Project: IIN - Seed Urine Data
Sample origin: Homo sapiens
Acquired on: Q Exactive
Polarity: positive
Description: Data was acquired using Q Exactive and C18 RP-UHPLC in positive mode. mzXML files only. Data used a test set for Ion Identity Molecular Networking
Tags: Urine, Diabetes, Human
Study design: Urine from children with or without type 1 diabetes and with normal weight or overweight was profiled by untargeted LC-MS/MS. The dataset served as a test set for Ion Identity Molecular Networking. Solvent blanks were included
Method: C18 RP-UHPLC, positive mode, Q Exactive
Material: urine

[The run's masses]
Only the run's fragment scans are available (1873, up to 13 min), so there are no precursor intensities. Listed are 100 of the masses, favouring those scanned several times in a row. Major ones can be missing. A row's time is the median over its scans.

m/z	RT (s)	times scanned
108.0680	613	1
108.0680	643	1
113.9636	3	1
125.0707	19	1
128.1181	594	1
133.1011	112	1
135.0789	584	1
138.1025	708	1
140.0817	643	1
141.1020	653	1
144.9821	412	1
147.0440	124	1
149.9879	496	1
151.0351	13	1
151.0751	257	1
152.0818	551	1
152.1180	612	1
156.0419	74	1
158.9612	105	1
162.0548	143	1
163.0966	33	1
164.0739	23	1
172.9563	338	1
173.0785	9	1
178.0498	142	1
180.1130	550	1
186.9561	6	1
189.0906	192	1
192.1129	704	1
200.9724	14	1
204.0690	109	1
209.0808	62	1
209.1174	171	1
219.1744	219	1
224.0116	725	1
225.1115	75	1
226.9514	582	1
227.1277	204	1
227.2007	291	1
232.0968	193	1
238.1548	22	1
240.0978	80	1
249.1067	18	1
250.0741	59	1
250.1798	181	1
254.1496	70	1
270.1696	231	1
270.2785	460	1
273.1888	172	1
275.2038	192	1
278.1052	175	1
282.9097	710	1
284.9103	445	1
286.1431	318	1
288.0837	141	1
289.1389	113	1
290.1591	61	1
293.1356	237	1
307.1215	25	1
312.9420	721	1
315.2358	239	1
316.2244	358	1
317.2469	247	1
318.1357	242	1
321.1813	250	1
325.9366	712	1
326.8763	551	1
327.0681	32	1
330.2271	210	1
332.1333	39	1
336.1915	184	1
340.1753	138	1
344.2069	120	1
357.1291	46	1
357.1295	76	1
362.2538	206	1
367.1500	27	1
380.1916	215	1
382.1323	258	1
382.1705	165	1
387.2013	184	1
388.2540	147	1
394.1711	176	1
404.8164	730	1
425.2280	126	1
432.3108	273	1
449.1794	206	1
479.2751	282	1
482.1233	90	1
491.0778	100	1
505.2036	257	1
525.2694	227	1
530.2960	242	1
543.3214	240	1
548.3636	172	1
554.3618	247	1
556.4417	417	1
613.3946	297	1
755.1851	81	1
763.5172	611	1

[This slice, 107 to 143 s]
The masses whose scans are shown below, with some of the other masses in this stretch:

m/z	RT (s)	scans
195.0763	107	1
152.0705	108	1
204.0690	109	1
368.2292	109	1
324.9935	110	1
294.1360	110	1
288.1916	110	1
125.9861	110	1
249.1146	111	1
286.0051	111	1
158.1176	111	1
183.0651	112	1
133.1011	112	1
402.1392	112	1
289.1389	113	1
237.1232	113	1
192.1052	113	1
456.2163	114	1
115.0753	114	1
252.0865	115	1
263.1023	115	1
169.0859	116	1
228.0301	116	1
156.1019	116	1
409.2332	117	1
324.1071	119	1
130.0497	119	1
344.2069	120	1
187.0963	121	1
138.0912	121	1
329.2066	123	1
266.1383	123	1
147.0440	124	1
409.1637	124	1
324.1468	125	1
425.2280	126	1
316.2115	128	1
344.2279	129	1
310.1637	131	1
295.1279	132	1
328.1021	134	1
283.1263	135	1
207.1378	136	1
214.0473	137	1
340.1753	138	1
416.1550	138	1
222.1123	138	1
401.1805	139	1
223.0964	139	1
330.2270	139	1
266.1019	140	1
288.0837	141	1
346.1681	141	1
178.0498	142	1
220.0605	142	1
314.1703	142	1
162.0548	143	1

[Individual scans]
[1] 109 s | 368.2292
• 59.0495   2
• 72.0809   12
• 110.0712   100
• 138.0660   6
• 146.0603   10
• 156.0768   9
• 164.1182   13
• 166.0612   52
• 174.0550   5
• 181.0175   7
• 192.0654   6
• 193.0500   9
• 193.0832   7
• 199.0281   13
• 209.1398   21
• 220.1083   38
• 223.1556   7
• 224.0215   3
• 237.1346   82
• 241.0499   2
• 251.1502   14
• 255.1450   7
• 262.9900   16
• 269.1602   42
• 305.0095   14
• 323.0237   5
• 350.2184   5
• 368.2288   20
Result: Tentatively CC(C)CC(NC(=O)C(Cc1cnc[nH]1)NC(=O)C(N)C(C)C)C(=O)O or a related isomer (C17H29N5O4, [M+H]+). Likely class: Polypeptides.
Assigned peaks: m/z 368.2288 precursor | m/z 350.2184 C17H28N5O3+ | m/z 269.1602 C12H21N4O3+ | m/z 255.1450 C11H19N4O3+ | m/z 251.1502 C12H19N4O2+ | m/z 237.1346 C11H17N4O2+ | m/z 223.1556 C11H19N4O+ | m/z 220.1083 C11H14N3O2+ | m/z 209.1398 C10H17N4O+ | m/z 192.0654 C10H10NO3+ | m/z 174.0550 C10H8NO2+ | m/z 166.0612 C7H8N3O2+ | m/z 164.1182 C9H14N3+ | m/z 156.0768 C6H10N3O2+ | m/z 146.0603 C9H8NO+ | m/z 138.0660 C6H8N3O+ | m/z 110.0712 C5H8N3+ | m/z 72.0809 C4H10N+
Chance of each structure for C17H29N5O4 [M+H]+: CCC(C)C(NC(=O)C(Cc1cnc[nH]1)NC(=O)C(N)C(C)C)C(=O)O 12% | CC(C)CC(NC(=O)C(Cc1cnc[nH]1)NC(=O)C(N)C(C)C)C(=O)O 12% | not listed 76%

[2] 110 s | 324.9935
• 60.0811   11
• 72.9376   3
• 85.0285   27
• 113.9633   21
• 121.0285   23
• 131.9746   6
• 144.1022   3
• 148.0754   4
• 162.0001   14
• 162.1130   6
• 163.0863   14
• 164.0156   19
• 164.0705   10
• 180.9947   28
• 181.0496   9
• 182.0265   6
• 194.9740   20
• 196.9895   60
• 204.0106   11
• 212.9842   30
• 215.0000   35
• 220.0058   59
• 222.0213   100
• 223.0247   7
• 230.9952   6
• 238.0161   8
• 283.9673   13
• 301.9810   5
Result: Probably not a sample metabolite as such: iron adduct ion, FeC11H13N2O4S+.

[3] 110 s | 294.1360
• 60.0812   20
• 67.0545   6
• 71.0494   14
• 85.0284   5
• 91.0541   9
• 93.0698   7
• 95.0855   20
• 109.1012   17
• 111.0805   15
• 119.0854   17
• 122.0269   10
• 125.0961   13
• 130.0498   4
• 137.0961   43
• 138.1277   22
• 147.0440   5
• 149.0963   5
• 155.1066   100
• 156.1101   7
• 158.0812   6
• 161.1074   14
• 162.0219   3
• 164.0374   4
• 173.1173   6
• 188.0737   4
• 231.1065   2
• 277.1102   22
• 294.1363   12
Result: Ion formula C12H24NO5S+; adduct and structure open.
Assigned peaks: m/z 294.1363 precursor | m/z 277.1102 C12H21O5S+ | m/z 188.0737 C8H14NO2S+ | m/z 173.1173 C9H17O3+ | m/z 164.0374 C5H10NO3S+ | m/z 158.0812 C7H12NO3+ | m/z 155.1066 C9H15O2+ | m/z 149.0963 C10H13O+ | m/z 147.0440 C9H7O2+ | m/z 138.1277 C9H16N+ | m/z 137.0961 C9H13O+ | m/z 125.0961 C8H13O+ | m/z 122.0269 C3H8NO2S+ | m/z 119.0854 C9H11+ | m/z 111.0805 C7H11O+ | m/z 109.1012 C8H13+ | m/z 95.0855 C7H11+ | m/z 93.0698 C7H9+ | m/z 91.0541 C7H7+ | m/z 85.0284 C4H5O2+ | m/z 71.0494 C4H7O+ | m/z 67.0545 C5H7+ | m/z 60.0812 C3H10N+

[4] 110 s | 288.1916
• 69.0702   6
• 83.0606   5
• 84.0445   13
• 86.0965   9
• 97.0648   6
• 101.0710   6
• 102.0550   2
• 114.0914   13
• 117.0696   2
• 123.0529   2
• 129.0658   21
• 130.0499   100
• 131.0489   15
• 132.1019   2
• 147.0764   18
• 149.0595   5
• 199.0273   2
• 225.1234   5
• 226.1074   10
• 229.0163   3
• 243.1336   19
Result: Likely the lipid FA 8:1 amide of glutamine (C13H22N2O4, [M+NH4]+).
Assigned peaks: m/z 243.1336 C11H19N2O4+ | m/z 225.1234 C11H17N2O3+ | m/z 149.0595 C9H9O2+ | m/z 147.0764 C5H11N2O3+ | m/z 131.0489 C9H7O+ | m/z 130.0499 C5H8NO3+ | m/z 129.0658 C5H9N2O2+ | m/z 114.0914 C6H12NO+ | m/z 101.0710 C4H9N2O+ | m/z 97.0648 C6H9O+ | m/z 86.0965 C5H12N+ | m/z 84.0445 C4H6NO+ | m/z 83.0606 C4H7N2+ | m/z 69.0702 C5H9+

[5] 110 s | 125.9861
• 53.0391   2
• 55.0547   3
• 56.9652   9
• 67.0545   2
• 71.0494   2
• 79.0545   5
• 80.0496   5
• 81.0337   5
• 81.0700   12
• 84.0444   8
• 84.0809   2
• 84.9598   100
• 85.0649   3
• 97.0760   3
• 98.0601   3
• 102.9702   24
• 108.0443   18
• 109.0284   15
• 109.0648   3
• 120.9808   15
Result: Probably not a sample metabolite as such: calcium adduct ion, CaC3H4NO2+.

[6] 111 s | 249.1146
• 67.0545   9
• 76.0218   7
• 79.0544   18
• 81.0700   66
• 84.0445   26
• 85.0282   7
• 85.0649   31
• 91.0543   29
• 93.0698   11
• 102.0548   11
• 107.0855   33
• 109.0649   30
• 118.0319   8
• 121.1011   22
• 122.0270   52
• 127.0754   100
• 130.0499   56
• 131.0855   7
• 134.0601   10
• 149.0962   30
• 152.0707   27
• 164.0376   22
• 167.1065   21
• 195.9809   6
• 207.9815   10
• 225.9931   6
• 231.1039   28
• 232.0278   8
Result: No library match. No confident formula. Losses from the precursor: H2O to 231.1039. Low-mass fragments fit 131.0855 C10H11+, 127.0754 C7H11O2+, 121.1011 C9H13+, 107.0855 C8H11+, 93.0698 C7H9+, 91.0543 C7H7+, 85.0649 C5H9O+, 85.0282 C4H5O2+, 81.0700 C6H9+, 79.0544 C6H7+, 67.0545 C5H7+.

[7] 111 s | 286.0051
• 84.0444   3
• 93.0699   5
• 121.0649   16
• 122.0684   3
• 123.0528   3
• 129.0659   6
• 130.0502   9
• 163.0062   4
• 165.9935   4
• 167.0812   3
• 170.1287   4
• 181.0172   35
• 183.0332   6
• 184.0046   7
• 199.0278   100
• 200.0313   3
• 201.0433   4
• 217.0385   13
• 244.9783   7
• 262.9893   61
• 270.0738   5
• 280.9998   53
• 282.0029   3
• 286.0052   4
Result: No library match. No confident formula.

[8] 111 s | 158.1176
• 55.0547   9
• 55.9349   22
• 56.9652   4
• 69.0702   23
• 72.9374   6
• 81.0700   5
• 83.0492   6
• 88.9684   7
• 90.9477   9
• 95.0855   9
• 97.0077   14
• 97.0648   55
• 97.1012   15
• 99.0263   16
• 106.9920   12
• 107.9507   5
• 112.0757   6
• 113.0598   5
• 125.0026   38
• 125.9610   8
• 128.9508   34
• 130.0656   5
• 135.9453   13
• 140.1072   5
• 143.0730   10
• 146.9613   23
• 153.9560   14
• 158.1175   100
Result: Likely formula C8H15NO2 ([M+H]+, ion C8H16NO2+).

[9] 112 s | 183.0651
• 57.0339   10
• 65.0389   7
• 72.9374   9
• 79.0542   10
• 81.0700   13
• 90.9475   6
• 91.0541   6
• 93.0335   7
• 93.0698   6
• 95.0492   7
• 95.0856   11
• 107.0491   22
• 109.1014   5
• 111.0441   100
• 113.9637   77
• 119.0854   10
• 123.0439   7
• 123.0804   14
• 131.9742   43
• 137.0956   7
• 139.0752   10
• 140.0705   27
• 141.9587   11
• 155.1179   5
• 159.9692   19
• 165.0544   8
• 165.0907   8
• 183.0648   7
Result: Ion formula C9H11O4+; adduct and structure open. May be an in-source fragment. Much of the strong signal is not assigned to this ion.

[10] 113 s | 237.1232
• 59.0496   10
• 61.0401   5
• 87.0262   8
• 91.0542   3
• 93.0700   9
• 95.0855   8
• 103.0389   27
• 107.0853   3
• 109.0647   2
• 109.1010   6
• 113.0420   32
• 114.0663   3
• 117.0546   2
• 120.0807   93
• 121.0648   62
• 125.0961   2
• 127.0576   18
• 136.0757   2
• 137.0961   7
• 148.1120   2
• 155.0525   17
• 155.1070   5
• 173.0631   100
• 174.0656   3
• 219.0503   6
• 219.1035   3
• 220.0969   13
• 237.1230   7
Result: Likely formula C12H16N2O3 ([M+H]+, ion C12H17N2O3+).
Assigned peaks: m/z 237.1230 precursor | m/z 220.0969 C12H14NO3+ | m/z 155.1070 C9H15O2+ | m/z 137.0961 C9H13O+ | m/z 121.0648 C8H9O+ | m/z 120.0807 C8H10N+ | m/z 109.1010 C8H13+ | m/z 103.0389 C4H7O3+ | m/z 95.0855 C7H11+ | m/z 93.0700 C7H9+ | m/z 59.0496 C3H7O+

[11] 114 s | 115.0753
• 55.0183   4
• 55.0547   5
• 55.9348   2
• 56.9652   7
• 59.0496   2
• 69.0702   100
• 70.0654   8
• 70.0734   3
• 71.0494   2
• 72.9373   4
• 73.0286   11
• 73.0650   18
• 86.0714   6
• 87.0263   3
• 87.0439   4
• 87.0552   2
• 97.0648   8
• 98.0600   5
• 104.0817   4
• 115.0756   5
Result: Ion formula C6H11O2+; adduct and structure open. Likely class: Lactones. May be an in-source fragment.
Assigned peaks: m/z 115.0756 precursor | m/z 97.0648 C6H9O+ | m/z 87.0439 C4H7O2+ | m/z 73.0650 C4H9O+ | m/z 73.0286 C3H5O2+ | m/z 69.0702 C5H9+ | m/z 55.0547 C4H7+

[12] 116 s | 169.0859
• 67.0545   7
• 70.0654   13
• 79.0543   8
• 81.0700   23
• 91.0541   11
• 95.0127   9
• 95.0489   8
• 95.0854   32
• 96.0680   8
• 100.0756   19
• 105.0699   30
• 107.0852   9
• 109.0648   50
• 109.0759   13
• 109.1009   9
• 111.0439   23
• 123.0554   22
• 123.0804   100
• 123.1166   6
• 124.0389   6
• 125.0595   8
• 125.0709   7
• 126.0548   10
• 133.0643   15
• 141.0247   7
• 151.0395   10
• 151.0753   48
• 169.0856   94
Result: Formula only (level 4): C9H12O3, [M+H]+.
Assigned peaks: m/z 169.0856 precursor | m/z 151.0753 C9H11O2+ | m/z 133.0643 C9H9O+ | m/z 125.0595 C7H9O2+ | m/z 123.0804 C8H11O+ | m/z 111.0439 C6H7O2+ | m/z 109.0648 C7H9O+ | m/z 107.0852 C8H11+ | m/z 105.0699 C8H9+ | m/z 95.0854 C7H11+ | m/z 95.0489 C6H7O+ | m/z 95.0127 C5H3O2+ | m/z 91.0541 C7H7+ | m/z 81.0700 C6H9+ | m/z 79.0543 C6H7+ | m/z 67.0545 C5H7+

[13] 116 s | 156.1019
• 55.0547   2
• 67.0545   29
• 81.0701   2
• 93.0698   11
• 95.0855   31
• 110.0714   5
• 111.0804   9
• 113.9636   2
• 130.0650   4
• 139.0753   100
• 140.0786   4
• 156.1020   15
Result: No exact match. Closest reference: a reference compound, CC1CCC(CN)(CC(=O)O)C1 ([M+H-H2O]+ 154.1226), shifted by +1.9793 (+O -CH2). (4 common, 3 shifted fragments) That gives C8H14NO2+. Treat the relationship as a lead only.
Assigned peaks: m/z 156.1020 precursor | m/z 139.0753 C8H11O2+ | m/z 111.0804 C7H11O+ | m/z 95.0855 C7H11+ | m/z 93.0698 C7H9+ | m/z 81.0701 C6H9+ | m/z 67.0545 C5H7+

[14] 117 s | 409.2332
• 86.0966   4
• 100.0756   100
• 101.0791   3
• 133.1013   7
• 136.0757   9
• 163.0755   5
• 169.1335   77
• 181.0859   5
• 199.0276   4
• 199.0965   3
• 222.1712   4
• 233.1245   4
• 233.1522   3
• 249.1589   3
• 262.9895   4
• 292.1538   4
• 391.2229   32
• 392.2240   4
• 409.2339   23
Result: C21H33N2O6+ fits the precursor's mass; [M+H]+ of C21H32N2O6. Structure not assigned.
Assigned peaks: m/z 409.2339 precursor | m/z 391.2229 C21H31N2O5+ | m/z 292.1538 C16H22NO4+ | m/z 181.0859 C10H13O3+ | m/z 169.1335 C9H17N2O+ | m/z 163.0755 C10H11O2+ | m/z 136.0757 C8H10NO+ | m/z 133.1013 C10H13+ | m/z 100.0756 C5H10NO+

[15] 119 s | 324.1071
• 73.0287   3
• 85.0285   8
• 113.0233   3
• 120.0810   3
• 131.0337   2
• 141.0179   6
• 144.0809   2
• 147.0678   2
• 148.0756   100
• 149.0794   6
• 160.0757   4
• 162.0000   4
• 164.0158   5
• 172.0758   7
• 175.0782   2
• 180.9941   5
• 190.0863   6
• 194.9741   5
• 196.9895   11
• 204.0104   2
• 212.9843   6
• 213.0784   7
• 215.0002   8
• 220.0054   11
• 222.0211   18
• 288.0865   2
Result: Likely formula C15H17NO7 ([M+H]+, ion C15H18NO7+). Likely class: Organooxygen compounds.
Assigned peaks: m/z 190.0863 C11H12NO2+ | m/z 172.0758 C11H10NO+ | m/z 160.0757 C10H10NO+ | m/z 148.0756 C9H10NO+ | m/z 141.0179 C6H5O4+ | m/z 85.0285 C4H5O2+

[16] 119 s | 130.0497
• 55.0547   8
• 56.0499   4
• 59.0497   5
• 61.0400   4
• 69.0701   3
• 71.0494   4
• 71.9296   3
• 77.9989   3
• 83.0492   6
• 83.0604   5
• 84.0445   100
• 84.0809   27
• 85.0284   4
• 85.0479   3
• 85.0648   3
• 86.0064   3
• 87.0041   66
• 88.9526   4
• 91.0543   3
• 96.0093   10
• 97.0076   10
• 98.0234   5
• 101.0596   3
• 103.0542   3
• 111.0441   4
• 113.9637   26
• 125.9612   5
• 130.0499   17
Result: Likely formula C5H7NO3 ([M+H]+, ion C5H8NO3+).

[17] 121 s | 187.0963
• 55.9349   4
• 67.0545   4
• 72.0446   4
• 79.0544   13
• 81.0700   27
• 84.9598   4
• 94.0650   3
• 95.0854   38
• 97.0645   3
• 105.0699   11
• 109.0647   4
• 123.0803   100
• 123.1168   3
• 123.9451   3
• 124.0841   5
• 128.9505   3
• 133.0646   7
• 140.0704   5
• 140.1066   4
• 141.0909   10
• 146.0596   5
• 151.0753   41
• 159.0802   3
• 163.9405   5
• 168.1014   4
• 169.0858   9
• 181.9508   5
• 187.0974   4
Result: Likely formula C9H14O4 ([M+H]+, ion C9H15O4+).
Assigned peaks: m/z 187.0974 precursor | m/z 169.0858 C9H13O3+ | m/z 151.0753 C9H11O2+ | m/z 141.0909 C8H13O2+ | m/z 133.0646 C9H9O+ | m/z 123.0803 C8H11O+ | m/z 105.0699 C8H9+ | m/z 95.0854 C7H11+ | m/z 81.0700 C6H9+ | m/z 79.0544 C6H7+

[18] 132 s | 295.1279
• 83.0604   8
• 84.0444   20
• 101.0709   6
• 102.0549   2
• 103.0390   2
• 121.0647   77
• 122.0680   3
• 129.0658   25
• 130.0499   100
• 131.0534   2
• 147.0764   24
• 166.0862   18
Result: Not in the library, but it fragments like a known compound (NC(=O)CCC(NC(=O)CCc1ccccc1)C(=O)O) offset by +15.9949 = +O. 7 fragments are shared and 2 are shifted. Ion C14H19N2O5+, neutral C14H18N2O5. Suggests an extra oxygen (hydroxylated or oxidized form).
Assigned peaks: m/z 166.0862 C9H12NO2+ | m/z 147.0764 C5H11N2O3+ | m/z 130.0499 C5H8NO3+ | m/z 129.0658 C5H9N2O2+ | m/z 121.0647 C8H9O+ | m/z 102.0549 C4H8NO2+ | m/z 101.0709 C4H9N2O+ | m/z 84.0444 C4H6NO+ | m/z 83.0604 C4H7N2+

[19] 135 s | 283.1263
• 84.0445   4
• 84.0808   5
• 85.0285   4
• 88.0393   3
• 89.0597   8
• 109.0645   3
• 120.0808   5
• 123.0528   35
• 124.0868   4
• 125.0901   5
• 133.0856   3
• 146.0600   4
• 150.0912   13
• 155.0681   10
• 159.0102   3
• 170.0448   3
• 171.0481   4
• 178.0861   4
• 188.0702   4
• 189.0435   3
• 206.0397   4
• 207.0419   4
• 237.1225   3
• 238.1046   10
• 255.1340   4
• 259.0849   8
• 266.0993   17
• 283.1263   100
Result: Ion formula probably C11H20N2NaO5+. Likely class: Carboxylic acids and derivatives.
Assigned peaks: m/z 283.1263 precursor | m/z 266.0993 C11H17NNaO5+ | m/z 238.1046 C10H17NNaO4+ | m/z 188.0702 C11H10NO2+ | m/z 178.0861 C10H12NO2+ | m/z 170.0448 C7H8NO4+ | m/z 155.0681 C6H12NaO3+ | m/z 150.0912 C9H12NO+ | m/z 146.0600 C9H8NO+ | m/z 133.0856 C6H13O3+ | m/z 123.0528 C4H8N2NaO+ | m/z 120.0808 C8H10N+ | m/z 109.0645 C7H9O+ | m/z 89.0597 C4H9O2+ | m/z 88.0393 C3H6NO2+ | m/z 85.0285 C4H5O2+ | m/z 84.0808 C5H10N+ | m/z 84.0445 C4H6NO+

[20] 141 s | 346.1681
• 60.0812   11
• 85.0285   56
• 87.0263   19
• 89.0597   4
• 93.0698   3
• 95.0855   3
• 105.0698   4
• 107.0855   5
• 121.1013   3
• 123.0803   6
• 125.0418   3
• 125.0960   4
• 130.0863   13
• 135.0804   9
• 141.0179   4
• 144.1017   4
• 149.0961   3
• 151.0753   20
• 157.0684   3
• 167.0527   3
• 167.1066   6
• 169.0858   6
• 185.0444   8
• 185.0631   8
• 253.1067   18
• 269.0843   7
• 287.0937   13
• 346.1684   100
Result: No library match. Formula candidates: C16H28NO5S+ 0.85. The first would be C16H27NO5S as [M+H]+. Under C16H28NO5S+: fragments: 287.0937 C13H19O5S+, 269.0843 C13H17O4S+, 253.1067 C13H17O5+, 185.0631 C9H13O2S+, 185.0444 C8H9O5+, 169.0858 C9H13O3+, 167.1066 C10H15O2+, 167.0527 C9H11OS+, 157.0684 C8H13OS+, 151.0753 C9H11O2+, 149.0961 C10H13O+, 144.1017 C7H14NO2+, 141.0179 C6H5O4+, 135.0804 C9H11O+, 130.0863 C6H12NO2+, 125.0960 C8H13O+, 125.0418 C7H9S+, 123.0803 C8H11O+, 121.1013 C9H13+, 107.0855 C8H11+, 105.0698 C8H9+, 95.0855 C7H11+, 93.0698 C7H9+, 89.0597 C4H9O2+, 87.0263 C4H7S+, 85.0285 C4H5O2+, 60.0812 C3H10N+. Losses from the precursor: C3H9N to 287.0937.

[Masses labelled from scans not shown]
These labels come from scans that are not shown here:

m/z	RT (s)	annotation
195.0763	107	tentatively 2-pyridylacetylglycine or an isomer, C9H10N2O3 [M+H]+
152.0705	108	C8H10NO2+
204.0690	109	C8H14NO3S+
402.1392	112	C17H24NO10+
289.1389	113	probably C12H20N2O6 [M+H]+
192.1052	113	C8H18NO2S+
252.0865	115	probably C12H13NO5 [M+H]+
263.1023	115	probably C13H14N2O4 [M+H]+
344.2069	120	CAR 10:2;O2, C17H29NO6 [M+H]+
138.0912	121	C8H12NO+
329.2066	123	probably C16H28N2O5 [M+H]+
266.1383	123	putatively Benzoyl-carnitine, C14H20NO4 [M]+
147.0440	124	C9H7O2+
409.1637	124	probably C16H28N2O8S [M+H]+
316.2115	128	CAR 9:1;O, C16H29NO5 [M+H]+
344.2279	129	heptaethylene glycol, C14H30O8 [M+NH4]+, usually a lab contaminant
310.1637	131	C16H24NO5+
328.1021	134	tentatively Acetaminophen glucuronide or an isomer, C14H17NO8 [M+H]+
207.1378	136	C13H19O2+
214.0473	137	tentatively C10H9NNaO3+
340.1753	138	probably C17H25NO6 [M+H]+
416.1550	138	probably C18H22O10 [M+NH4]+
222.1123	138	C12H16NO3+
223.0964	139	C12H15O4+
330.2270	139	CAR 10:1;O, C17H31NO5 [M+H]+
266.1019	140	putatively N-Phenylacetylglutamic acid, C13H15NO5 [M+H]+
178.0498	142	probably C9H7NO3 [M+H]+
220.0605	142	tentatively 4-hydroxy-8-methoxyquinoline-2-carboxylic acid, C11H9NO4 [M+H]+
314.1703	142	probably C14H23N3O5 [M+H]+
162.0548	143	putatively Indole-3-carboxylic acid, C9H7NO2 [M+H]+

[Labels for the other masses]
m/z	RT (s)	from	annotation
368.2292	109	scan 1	tentatively CC(C)CC(NC(=O)C(Cc1cnc[nH]1)NC(=O)C(N)C(C)C)C(=O)O or an isomer, C17H29N5O4 [M+H]+
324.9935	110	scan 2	probably an iron adduct ion
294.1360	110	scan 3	C12H24NO5S+
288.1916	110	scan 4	likely FA 8:1 amide of glutamine, C13H22N2O4 [M+NH4]+
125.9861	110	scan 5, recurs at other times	probably a calcium adduct ion (perhaps background, or a peak's tail)
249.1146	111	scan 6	no label
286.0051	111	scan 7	no label
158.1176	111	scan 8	probably C8H15NO2 [M+H]+
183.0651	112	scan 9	probably C9H11O4+ (the spectrum may be mixed)
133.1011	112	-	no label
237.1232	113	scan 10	probably C12H16N2O3 [M+H]+
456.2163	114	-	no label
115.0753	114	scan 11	C6H11O2+
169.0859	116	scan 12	probably C9H12O3 [M+H]+
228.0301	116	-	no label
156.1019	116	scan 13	C8H14NO2+
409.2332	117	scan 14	probably C21H32N2O6 [M+H]+
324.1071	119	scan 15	probably C15H17NO7 [M+H]+
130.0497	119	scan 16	probably C5H7NO3 [M+H]+
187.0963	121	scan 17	probably C9H14O4 [M+H]+
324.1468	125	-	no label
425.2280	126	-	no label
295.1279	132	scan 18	C14H19N2O5+
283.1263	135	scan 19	tentatively C11H20N2NaO5+
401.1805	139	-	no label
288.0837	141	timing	probably [M+Na]+ of the molecule that gives 266.1019 (putatively N-Phenylacetylglutamic acid)
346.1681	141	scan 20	no label

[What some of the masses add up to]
- At 140 s, 2 masses probably come from one molecule, putatively N-Phenylacetylglutamic acid (C13H15NO5): 266.1019 [M+H]+ and 288.0837 [M+Na]+.